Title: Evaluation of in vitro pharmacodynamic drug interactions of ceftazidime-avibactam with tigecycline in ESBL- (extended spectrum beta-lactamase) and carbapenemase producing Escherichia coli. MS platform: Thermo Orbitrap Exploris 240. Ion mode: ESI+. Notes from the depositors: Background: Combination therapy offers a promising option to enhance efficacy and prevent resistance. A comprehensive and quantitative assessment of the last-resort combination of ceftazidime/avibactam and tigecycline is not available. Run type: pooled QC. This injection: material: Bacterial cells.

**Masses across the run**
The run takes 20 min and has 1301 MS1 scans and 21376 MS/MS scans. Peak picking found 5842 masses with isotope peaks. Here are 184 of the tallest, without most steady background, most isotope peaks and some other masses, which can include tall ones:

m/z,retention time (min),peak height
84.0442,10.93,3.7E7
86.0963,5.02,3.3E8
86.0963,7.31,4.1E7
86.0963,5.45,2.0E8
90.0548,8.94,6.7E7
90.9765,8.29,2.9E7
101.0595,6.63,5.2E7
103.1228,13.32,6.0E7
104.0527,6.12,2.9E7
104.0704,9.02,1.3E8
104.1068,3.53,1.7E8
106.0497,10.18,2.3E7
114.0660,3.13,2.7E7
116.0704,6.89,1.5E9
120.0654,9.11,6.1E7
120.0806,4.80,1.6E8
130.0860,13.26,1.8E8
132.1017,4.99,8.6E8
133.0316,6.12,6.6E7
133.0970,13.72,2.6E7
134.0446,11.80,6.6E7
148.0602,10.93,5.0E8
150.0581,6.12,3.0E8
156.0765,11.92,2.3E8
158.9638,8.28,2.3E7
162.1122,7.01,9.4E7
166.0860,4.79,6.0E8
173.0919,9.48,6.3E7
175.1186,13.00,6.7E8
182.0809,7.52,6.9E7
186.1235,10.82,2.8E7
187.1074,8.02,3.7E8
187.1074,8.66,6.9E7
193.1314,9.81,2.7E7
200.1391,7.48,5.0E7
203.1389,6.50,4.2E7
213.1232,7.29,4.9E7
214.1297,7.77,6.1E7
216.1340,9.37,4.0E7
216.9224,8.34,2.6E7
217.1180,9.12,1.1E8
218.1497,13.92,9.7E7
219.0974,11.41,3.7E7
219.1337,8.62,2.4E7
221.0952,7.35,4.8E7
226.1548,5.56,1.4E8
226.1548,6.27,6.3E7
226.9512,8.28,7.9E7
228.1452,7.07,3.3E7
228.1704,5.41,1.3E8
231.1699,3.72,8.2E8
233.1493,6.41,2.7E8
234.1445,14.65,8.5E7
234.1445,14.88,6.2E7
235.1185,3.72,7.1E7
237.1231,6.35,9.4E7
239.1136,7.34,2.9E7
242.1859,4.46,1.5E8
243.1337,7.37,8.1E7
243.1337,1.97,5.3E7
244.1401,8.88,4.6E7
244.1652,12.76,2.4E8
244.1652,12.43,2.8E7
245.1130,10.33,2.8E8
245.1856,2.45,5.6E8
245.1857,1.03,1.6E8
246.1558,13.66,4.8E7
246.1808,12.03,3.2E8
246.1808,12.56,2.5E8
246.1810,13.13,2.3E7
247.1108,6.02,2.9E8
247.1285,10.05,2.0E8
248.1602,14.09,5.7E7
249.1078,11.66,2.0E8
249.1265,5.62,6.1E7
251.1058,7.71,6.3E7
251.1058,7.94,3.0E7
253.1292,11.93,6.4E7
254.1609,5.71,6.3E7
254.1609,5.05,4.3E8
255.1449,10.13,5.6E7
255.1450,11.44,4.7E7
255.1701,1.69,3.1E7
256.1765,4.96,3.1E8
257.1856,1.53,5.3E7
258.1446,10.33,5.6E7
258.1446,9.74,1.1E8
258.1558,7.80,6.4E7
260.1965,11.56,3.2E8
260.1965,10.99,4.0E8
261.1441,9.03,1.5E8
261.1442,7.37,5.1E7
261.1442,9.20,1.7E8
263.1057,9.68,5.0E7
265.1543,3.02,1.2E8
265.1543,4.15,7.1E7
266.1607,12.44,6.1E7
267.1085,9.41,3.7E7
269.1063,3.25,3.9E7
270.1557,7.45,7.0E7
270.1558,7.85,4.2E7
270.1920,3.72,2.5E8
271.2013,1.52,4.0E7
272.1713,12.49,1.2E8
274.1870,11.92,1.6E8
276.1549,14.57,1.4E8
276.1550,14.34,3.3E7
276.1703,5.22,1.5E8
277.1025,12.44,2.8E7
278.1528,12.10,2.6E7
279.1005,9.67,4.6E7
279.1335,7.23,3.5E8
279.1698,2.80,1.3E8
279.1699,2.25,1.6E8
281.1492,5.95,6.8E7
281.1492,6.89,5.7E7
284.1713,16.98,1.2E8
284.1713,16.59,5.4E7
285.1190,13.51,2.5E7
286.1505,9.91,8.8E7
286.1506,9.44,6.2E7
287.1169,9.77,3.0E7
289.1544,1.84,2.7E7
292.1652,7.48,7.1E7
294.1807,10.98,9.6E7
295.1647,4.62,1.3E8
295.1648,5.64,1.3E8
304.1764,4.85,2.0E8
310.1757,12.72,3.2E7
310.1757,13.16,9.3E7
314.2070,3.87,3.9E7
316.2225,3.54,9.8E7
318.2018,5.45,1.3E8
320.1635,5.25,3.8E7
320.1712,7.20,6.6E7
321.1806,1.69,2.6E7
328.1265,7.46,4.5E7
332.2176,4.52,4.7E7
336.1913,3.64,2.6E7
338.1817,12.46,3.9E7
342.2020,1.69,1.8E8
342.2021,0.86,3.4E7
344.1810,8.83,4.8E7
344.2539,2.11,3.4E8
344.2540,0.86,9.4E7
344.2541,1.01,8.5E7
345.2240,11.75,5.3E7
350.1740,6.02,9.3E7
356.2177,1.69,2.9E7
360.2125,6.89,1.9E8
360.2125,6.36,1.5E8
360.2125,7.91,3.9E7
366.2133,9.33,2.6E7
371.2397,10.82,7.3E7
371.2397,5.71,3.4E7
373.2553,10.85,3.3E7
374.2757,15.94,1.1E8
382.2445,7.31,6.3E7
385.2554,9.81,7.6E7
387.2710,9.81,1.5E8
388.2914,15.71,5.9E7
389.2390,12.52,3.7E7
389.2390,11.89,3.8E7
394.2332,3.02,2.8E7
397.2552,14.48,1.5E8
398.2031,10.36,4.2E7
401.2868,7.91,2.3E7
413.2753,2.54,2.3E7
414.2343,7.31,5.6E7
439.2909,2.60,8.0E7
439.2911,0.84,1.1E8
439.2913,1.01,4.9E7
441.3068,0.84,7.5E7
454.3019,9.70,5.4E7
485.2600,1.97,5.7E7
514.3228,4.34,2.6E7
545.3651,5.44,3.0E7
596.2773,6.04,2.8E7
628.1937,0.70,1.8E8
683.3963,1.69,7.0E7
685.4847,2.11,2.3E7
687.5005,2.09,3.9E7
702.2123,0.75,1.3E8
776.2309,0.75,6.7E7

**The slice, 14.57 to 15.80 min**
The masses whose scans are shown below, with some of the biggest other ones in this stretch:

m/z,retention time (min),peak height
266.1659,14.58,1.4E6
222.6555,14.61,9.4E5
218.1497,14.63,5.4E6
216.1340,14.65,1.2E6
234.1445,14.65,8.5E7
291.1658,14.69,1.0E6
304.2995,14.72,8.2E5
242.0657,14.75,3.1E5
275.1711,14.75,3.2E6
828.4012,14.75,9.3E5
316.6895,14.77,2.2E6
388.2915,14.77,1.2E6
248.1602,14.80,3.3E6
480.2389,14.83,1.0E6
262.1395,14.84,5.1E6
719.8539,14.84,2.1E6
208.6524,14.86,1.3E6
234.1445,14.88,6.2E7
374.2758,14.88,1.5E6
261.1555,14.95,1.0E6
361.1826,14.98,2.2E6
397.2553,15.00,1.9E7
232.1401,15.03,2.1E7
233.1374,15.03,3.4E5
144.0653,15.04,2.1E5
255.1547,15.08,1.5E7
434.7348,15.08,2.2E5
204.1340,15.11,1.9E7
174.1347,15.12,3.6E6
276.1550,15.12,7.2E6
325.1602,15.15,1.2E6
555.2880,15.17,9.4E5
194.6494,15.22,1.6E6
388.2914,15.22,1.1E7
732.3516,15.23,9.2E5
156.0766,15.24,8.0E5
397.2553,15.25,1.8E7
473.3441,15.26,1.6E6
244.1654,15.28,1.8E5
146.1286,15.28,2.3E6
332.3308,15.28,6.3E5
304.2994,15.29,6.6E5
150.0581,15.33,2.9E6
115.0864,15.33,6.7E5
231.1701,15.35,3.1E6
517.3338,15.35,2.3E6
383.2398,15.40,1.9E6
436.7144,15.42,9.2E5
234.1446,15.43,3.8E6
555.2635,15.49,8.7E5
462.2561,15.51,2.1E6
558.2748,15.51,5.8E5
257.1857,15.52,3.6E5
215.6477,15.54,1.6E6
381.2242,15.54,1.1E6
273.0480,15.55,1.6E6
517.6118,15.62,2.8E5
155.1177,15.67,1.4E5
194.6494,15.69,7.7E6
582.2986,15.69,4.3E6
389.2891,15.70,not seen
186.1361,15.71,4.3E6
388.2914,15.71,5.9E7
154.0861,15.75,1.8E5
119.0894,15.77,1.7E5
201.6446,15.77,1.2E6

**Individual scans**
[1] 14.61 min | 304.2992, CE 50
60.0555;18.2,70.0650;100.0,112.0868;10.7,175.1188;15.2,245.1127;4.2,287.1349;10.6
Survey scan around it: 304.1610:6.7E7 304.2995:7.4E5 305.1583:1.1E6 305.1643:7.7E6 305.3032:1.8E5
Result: Tentatively Benzododecinium, CCCCCCCCCCCC[N+](C)(C)Cc1ccccc1 or a related isomer (C21H38N, [M]+). Estimated probability 0.68. The spectrum may be mixed.
Fragment ions: 70.0650 C4H8N+

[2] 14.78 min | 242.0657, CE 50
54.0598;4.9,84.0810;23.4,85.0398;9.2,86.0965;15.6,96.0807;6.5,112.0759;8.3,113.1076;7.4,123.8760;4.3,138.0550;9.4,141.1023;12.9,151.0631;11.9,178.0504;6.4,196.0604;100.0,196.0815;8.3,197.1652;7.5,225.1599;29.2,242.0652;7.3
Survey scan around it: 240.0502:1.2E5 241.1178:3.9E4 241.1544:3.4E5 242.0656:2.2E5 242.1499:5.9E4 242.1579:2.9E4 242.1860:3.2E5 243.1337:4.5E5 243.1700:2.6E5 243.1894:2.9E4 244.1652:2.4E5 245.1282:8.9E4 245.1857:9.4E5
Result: Ion C10H12NO6+, likely [M+H]+ of C10H11NO6; structure open. Estimated probability 0.87. Class: Carboxylic acids and derivatives. The spectrum may be mixed.
Chance of each structure for C10H11NO6 [M+H]+: O=C(O)CN(CC(=O)O)c1ccc(O)c(O)c1 (in silico) 9% | O=C(O)CN(CC(=O)O)c1cc(O)cc(O)c1 (in silico) 3% | something else 88%
Fragment ions: 96.0807 C6H10N+ (C4H2O6 lost) | 112.0759 C6H10NO+ (C4H2O5 lost) | 138.0550 C7H8NO2+ (C3H4O4 lost) | 151.0631 C8H9NO2+• | 178.0504 C9H8NO3+ (CH2O2 + H2O lost) | 196.0604 C9H10NO4+ (CH2O2 lost) | 242.0652 precursor

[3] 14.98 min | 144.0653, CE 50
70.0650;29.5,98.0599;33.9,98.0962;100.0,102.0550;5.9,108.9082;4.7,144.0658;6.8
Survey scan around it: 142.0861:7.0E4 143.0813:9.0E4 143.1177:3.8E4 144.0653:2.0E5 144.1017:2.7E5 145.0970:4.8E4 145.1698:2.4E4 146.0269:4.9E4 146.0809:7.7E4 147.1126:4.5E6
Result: The ion is C6H10NO3+. Some main peaks are unassigned, so the spectrum may be mixed. The spectrum may be mixed.

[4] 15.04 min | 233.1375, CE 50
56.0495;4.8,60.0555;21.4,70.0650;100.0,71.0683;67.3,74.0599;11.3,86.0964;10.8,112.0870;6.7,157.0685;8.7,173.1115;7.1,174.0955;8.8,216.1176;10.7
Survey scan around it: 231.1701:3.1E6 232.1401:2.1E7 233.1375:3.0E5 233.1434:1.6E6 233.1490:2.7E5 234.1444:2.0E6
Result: Fragments with one fitting formula: 112.0870 C5H10N3+, 86.0964 C5H12N+, 74.0599 C3H8NO+, 70.0650 C4H8N+. Commonly read as 70.0650 (proline immonium), though other structures fit. The spectrum may be mixed.

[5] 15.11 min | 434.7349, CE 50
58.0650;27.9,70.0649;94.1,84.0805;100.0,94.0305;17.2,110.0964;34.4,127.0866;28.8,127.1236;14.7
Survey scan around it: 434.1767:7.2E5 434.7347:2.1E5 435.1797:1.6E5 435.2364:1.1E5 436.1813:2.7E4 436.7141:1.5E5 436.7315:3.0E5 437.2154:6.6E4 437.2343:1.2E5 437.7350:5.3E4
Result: Fragments with one fitting formula: 127.0866 C6H11N2O+, 110.0964 C7H12N+, 84.0805 C5H10N+, 70.0649 C4H8N+, 58.0650 C3H8N+. Commonly read as 84.0805 (lysine or pipecolate immonium), 70.0649 (proline immonium), though other structures fit.

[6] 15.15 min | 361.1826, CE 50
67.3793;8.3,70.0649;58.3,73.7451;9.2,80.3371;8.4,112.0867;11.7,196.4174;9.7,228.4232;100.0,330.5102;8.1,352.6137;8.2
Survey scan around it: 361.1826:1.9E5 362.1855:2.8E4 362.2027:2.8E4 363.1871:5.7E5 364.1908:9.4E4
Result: The ion is C13H25N6O6+. Some main peaks are unassigned, so the spectrum may be mixed.

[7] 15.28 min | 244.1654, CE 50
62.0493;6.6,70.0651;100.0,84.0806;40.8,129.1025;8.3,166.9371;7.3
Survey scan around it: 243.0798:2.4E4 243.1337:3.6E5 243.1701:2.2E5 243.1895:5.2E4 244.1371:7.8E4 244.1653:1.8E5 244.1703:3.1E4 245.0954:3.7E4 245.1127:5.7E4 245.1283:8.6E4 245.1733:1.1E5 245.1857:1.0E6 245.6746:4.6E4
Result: Ion formula probably C11H22N3O3+. Estimated probability 0.83. Class: Carboxylic acids and derivatives.
Fragment ions: 70.0651 C4H8N+ (C7H14N2O3 lost) | 84.0806 C5H10N+ (C6H12N2O3 lost) | 129.1025 C6H13N2O+ (C5H9NO2 lost)

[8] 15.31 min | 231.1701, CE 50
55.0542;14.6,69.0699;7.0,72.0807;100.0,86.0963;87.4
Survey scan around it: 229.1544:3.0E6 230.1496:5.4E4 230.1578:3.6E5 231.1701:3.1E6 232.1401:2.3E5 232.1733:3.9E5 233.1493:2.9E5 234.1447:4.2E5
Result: C11H22N2O3, seen as [M+H]+. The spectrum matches ValylIsoleucine, CCC(C)C(NC(=O)C(N)C(C)C)C(=O)O (MSI level 2). Stereochemistry is not determined. (Organic acids and derivatives > Carboxylic acids and derivatives).
Fragment ions: 55.0542 C4H7+ (C7H16N2O3 lost) | 72.0807 C4H10N+ (C7H13NO3 lost) | 86.0963 C5H12N+ (C6H11NO3 lost)

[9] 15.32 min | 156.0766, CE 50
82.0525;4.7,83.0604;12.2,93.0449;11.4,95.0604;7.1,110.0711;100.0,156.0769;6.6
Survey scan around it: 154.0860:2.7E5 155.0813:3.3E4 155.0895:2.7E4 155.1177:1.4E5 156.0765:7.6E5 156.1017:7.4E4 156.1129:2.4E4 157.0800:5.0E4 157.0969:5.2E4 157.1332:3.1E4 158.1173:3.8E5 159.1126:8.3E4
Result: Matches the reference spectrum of histidine. Formula C6H9N3O2, ion [M+H]+, structure NC(Cc1cnc[nH]1)C(=O)O. Compound class: Carboxylic acids and derivatives.
Fragment ions: 83.0604 C4H7N2+ (*Cc1cnc[nH]1) | 93.0449 C5H5N2+ (CH5NO2 lost) | 95.0604 C5H7N2+ (CH3NO2 lost) | 110.0711 C5H8N3+ histidine immonium | 156.0769 precursor

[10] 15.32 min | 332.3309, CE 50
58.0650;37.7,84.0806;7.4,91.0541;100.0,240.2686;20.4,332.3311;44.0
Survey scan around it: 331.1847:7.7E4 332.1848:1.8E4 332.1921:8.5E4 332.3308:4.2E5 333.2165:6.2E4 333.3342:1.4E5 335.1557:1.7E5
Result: The ion is C23H42N+. Estimated probability 1.00. Class: Benzene and substituted derivatives.
Fragment ions: 58.0650 C3H8N+ | 84.0806 C5H10N+ | 91.0541 C7H7+ | 240.2686 C16H34N+ (C7H8 lost) | 332.3311 precursor

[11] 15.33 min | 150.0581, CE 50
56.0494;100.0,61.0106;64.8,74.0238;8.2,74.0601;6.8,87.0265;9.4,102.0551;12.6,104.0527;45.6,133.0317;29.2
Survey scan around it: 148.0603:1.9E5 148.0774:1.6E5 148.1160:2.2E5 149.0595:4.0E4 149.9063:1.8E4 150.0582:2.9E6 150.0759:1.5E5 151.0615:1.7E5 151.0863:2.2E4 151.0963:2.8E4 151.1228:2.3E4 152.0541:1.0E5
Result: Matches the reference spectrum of Methionine. Formula C5H11NO2S, ion [M+H]+, structure CSCCC(N)C(=O)O. Class: Organic acids and derivatives / Carboxylic acids and derivatives.
Fragment ions: 56.0494 C3H6N+ (C2H6O2S lost) | 61.0106 C2H5S+ (C3H7NO2 lost) | 74.0238 C2H4NO2+ (C3H8S lost) | 74.0601 C3H8NO+ (C2H4OS lost) | 87.0265 C4H7S+ (CH5NO2 lost) | 102.0551 C4H8NO2+ (CH4S lost) | 104.0527 C4H10NS+ (CH2O2 lost) | 133.0317 C5H9O2S+ (NH3 lost)

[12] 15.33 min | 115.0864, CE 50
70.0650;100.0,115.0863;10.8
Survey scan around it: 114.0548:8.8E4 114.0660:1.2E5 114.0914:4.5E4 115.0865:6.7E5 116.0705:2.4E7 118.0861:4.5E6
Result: The ion is C5H11N2O+. Estimated probability 1.00. Class: Carboxylic acids and derivatives. May be an in-source fragment.
Fragment ions: 70.0650 C4H8N+ (CH3NO lost) | 115.0863 precursor

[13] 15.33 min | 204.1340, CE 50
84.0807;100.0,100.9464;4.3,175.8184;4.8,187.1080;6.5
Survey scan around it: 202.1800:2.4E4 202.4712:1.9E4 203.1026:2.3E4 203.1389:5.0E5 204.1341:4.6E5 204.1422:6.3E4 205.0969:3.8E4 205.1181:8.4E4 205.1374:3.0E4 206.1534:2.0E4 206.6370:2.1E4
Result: The ion is C8H18N3O3+. Estimated probability 0.99. Class: Carboxylic acids and derivatives.
Chance of each structure for C8H17N3O3 [M+H]+: lysylglycine, NCCCCC(N)C(=O)NCC(=O)O 19% | something else 81%
Fragment ions: 84.0807 C5H10N+ (C3H8N2O3 lost) | 187.1080 C8H15N2O3+ (NH3 lost)

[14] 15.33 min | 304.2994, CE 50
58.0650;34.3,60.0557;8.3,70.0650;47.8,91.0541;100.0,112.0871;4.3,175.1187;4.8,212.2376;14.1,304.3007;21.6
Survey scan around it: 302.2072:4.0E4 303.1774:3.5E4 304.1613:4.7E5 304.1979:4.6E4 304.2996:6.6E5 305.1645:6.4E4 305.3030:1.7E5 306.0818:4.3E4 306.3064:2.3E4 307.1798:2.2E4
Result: Benzododecinium, CCCCCCCCCCCC[N+](C)(C)Cc1ccccc1 or a close isomer (C21H38N, [M]+). Estimated probability 0.93. Class: Benzene and substituted derivatives.
Fragment ions: 58.0650 C3H8N+ | 70.0650 C4H8N+ | 91.0541 C7H7+ | 212.2376 C14H30N+ (C7H8 lost) | 304.3007 precursor

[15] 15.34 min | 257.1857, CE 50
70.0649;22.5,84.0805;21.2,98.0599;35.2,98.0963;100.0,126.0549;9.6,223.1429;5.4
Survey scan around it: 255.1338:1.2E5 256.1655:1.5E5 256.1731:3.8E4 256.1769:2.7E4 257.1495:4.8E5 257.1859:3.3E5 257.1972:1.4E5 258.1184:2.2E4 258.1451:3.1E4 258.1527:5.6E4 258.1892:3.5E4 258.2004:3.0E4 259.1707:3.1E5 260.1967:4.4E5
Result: The ion is C13H25N2O3+. Estimated probability 0.97.
Fragment ions: 70.0649 C4H8N+ (C9H17NO3 lost) | 84.0805 C5H10N+ (C8H15NO3 lost) | 98.0599 C5H8NO+ (C8H17NO2 lost) | 98.0963 C6H12N+ (C7H13NO3 lost) | 126.0549 C6H8NO2+ (C7H17NO lost) | 223.1429 C12H19N2O2+

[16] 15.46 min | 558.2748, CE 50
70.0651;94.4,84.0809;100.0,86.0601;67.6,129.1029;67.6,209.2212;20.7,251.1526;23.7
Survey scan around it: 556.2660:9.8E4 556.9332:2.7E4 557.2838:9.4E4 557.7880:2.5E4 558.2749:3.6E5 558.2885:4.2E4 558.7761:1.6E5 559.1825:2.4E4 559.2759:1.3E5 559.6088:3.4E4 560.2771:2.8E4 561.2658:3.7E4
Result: Fragments with one fitting formula: 86.0601 C4H8NO+, 84.0809 C5H10N+, 70.0651 C4H8N+. Commonly read as 84.0809 (lysine or pipecolate immonium), 70.0651 (proline immonium), though other structures fit.

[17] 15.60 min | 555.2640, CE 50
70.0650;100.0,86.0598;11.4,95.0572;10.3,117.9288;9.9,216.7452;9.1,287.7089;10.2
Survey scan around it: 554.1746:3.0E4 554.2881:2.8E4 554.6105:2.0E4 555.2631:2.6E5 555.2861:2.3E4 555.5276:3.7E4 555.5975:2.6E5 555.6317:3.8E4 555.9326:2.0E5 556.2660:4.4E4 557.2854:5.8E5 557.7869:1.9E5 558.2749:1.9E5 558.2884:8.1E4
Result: Fragments with one fitting formula: 86.0598 C4H8NO+, 70.0650 C4H8N+. Commonly read as 70.0650 (proline immonium), though other structures fit. The spectrum may be mixed.

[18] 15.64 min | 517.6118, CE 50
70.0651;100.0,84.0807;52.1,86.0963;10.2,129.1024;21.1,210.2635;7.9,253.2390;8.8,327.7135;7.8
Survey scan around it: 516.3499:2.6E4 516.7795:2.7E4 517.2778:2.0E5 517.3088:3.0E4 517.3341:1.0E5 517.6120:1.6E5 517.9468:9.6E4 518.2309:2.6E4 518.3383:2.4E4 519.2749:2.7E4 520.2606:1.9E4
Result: Fragments with one fitting formula: 129.1024 C6H13N2O+, 86.0963 C5H12N+, 84.0807 C5H10N+, 70.0651 C4H8N+. Commonly read as 84.0807 (lysine or pipecolate immonium), 70.0651 (proline immonium), though other structures fit. The spectrum may be mixed.

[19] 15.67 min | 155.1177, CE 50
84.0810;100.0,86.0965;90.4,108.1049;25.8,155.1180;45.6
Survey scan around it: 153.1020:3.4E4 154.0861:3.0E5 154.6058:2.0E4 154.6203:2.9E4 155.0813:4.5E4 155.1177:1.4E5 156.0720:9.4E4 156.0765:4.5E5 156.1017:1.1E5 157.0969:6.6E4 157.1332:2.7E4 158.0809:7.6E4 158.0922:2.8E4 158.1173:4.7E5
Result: Ion C8H15N2O+, likely [M+H]+ of C8H14N2O; structure open. Estimated probability 0.86.
Fragment ions: 84.0810 C5H10N+ (C3H5NO lost) | 86.0965 C5H12N+ (C3H3NO lost) | 155.1180 precursor

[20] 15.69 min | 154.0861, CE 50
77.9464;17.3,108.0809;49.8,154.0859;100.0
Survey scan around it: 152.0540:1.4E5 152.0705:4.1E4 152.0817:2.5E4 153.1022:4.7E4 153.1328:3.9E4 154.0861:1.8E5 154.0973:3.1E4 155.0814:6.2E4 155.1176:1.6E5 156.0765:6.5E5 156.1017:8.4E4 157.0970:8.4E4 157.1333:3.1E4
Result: Ion C8H12NO2+, likely [M+H]+ of C8H11NO2; structure open. A better scan would help confirm this. Estimated probability 0.71.
Fragment ions: 108.0809 C7H10N+ (CH2O2 lost) | 154.0859 precursor

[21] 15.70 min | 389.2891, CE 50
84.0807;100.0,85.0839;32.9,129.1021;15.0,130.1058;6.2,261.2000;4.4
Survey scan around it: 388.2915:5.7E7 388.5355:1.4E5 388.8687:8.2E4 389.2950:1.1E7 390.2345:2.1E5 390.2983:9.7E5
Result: Fragments with one fitting formula: 129.1021 C6H13N2O+, 84.0807 C5H10N+. Commonly read as 84.0807 (lysine or pipecolate immonium), though other structures fit.

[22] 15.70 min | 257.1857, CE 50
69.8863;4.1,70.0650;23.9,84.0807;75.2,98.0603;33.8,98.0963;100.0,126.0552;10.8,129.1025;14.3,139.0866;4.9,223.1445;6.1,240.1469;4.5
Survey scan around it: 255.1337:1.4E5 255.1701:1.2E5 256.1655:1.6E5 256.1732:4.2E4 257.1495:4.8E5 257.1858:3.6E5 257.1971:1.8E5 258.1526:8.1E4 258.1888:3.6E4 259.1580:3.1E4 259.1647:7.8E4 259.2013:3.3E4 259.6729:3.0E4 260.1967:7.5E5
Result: Ion C13H25N2O3+, likely [M+H]+ of C13H24N2O3; structure open. Estimated probability 0.89. Class: Carboxylic acids and derivatives. The spectrum may be mixed.
Fragment ions: 70.0650 C4H8N+ (C9H17NO3 lost) | 84.0807 C5H10N+ (C8H15NO3 lost) | 98.0603 C5H8NO+ (C8H17NO2 lost) | 98.0963 C6H12N+ (C7H13NO3 lost) | 126.0552 C6H8NO2+ (C7H17NO lost) | 129.1025 C6H13N2O+ (C7H12O2 lost) | 139.0866 C7H11N2O+ (C6H14O2 lost) | 223.1445 C12H19N2O2+

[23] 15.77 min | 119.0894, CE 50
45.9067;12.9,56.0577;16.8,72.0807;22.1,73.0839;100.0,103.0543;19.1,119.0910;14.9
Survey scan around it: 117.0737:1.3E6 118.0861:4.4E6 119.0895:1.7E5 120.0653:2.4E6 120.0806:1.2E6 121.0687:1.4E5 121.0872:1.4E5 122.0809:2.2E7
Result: Mass differences fit CH2O2 to 73.0839.

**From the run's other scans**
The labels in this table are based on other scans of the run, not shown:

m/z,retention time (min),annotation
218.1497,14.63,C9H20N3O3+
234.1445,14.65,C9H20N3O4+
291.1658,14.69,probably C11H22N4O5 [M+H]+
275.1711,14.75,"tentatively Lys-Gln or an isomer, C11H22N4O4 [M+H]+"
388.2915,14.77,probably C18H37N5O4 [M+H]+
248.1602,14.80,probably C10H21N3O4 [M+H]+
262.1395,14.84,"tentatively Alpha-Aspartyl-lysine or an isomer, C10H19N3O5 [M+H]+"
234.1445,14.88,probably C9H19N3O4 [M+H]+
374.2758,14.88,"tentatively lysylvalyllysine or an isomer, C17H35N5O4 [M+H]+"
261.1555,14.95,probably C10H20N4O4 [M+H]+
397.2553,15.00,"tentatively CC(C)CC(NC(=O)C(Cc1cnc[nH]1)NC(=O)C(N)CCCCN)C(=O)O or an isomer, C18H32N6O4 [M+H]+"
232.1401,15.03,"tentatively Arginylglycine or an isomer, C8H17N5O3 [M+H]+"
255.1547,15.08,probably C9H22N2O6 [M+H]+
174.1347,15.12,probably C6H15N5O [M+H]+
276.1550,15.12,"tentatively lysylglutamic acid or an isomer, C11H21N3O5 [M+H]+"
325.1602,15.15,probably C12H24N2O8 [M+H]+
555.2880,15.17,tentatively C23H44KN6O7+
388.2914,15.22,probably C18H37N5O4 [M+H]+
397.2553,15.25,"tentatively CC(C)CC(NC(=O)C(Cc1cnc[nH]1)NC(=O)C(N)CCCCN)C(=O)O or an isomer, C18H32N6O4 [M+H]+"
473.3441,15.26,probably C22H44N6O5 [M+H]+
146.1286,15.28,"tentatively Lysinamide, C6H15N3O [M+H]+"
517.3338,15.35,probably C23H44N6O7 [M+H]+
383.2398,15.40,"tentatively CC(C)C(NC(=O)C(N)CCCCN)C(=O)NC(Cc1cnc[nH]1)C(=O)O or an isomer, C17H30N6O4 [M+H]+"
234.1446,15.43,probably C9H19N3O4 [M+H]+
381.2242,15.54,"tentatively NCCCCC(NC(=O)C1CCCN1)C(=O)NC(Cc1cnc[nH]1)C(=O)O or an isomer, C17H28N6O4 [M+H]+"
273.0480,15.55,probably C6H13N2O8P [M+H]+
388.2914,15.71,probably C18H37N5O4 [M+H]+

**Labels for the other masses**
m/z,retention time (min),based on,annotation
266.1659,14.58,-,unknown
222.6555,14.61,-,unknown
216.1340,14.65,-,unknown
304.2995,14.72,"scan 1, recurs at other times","tentatively Benzododecinium or an isomer, C21H38N [M]+ (the spectrum may be mixed), usually a lab contaminant (perhaps background, or a peak's tail)"
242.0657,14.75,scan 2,probably C10H11NO6 [M+H]+ (the spectrum may be mixed)
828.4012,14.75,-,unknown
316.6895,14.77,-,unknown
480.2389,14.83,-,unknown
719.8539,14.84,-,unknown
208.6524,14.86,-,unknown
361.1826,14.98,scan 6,probably C13H25N6O6+ (the spectrum may be mixed)
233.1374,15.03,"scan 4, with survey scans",probably an isotope peak of 232.1401
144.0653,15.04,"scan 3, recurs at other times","probably C6H10NO3+ (the spectrum may be mixed) (perhaps background, or a peak's tail)"
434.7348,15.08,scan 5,unknown
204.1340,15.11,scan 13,C8H18N3O3+
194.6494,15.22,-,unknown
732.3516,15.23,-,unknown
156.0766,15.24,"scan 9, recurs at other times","putatively histidine, C6H9N3O2 [M+H]+ (perhaps background, or a peak's tail)"
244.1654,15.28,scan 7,tentatively C11H22N3O3+
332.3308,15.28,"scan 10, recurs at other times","C23H42N+ (perhaps background, or a peak's tail)"
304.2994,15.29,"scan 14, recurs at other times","Benzododecinium or an isomer, C21H38N [M]+, usually a lab contaminant (perhaps background, or a peak's tail)"
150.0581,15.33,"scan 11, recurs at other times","putatively Methionine, C5H11NO2S [M+H]+ (perhaps background, or a peak's tail)"
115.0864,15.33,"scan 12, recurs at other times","C5H11N2O+ (perhaps background, or a peak's tail)"
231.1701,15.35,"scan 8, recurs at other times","putatively ValylIsoleucine or an isomer, C11H22N2O3 [M+H]+ (perhaps background, or a peak's tail)"
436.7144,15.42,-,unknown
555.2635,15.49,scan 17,unknown
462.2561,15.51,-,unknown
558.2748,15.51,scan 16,unknown
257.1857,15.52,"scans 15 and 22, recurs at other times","probably C13H24N2O3 [M+H]+ (the spectrum may be mixed) (perhaps background, or a peak's tail)"
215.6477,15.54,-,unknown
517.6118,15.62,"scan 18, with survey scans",probably an isotope peak of 517.2774
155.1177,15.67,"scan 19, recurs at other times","probably C8H14N2O [M+H]+ (perhaps background, or a peak's tail)"
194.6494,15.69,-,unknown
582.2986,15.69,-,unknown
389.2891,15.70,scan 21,unknown
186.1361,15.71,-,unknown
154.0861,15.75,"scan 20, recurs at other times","probably C8H11NO2 [M+H]+ (perhaps background, or a peak's tail)"
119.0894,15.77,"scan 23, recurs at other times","unknown (perhaps background, or a peak's tail)"
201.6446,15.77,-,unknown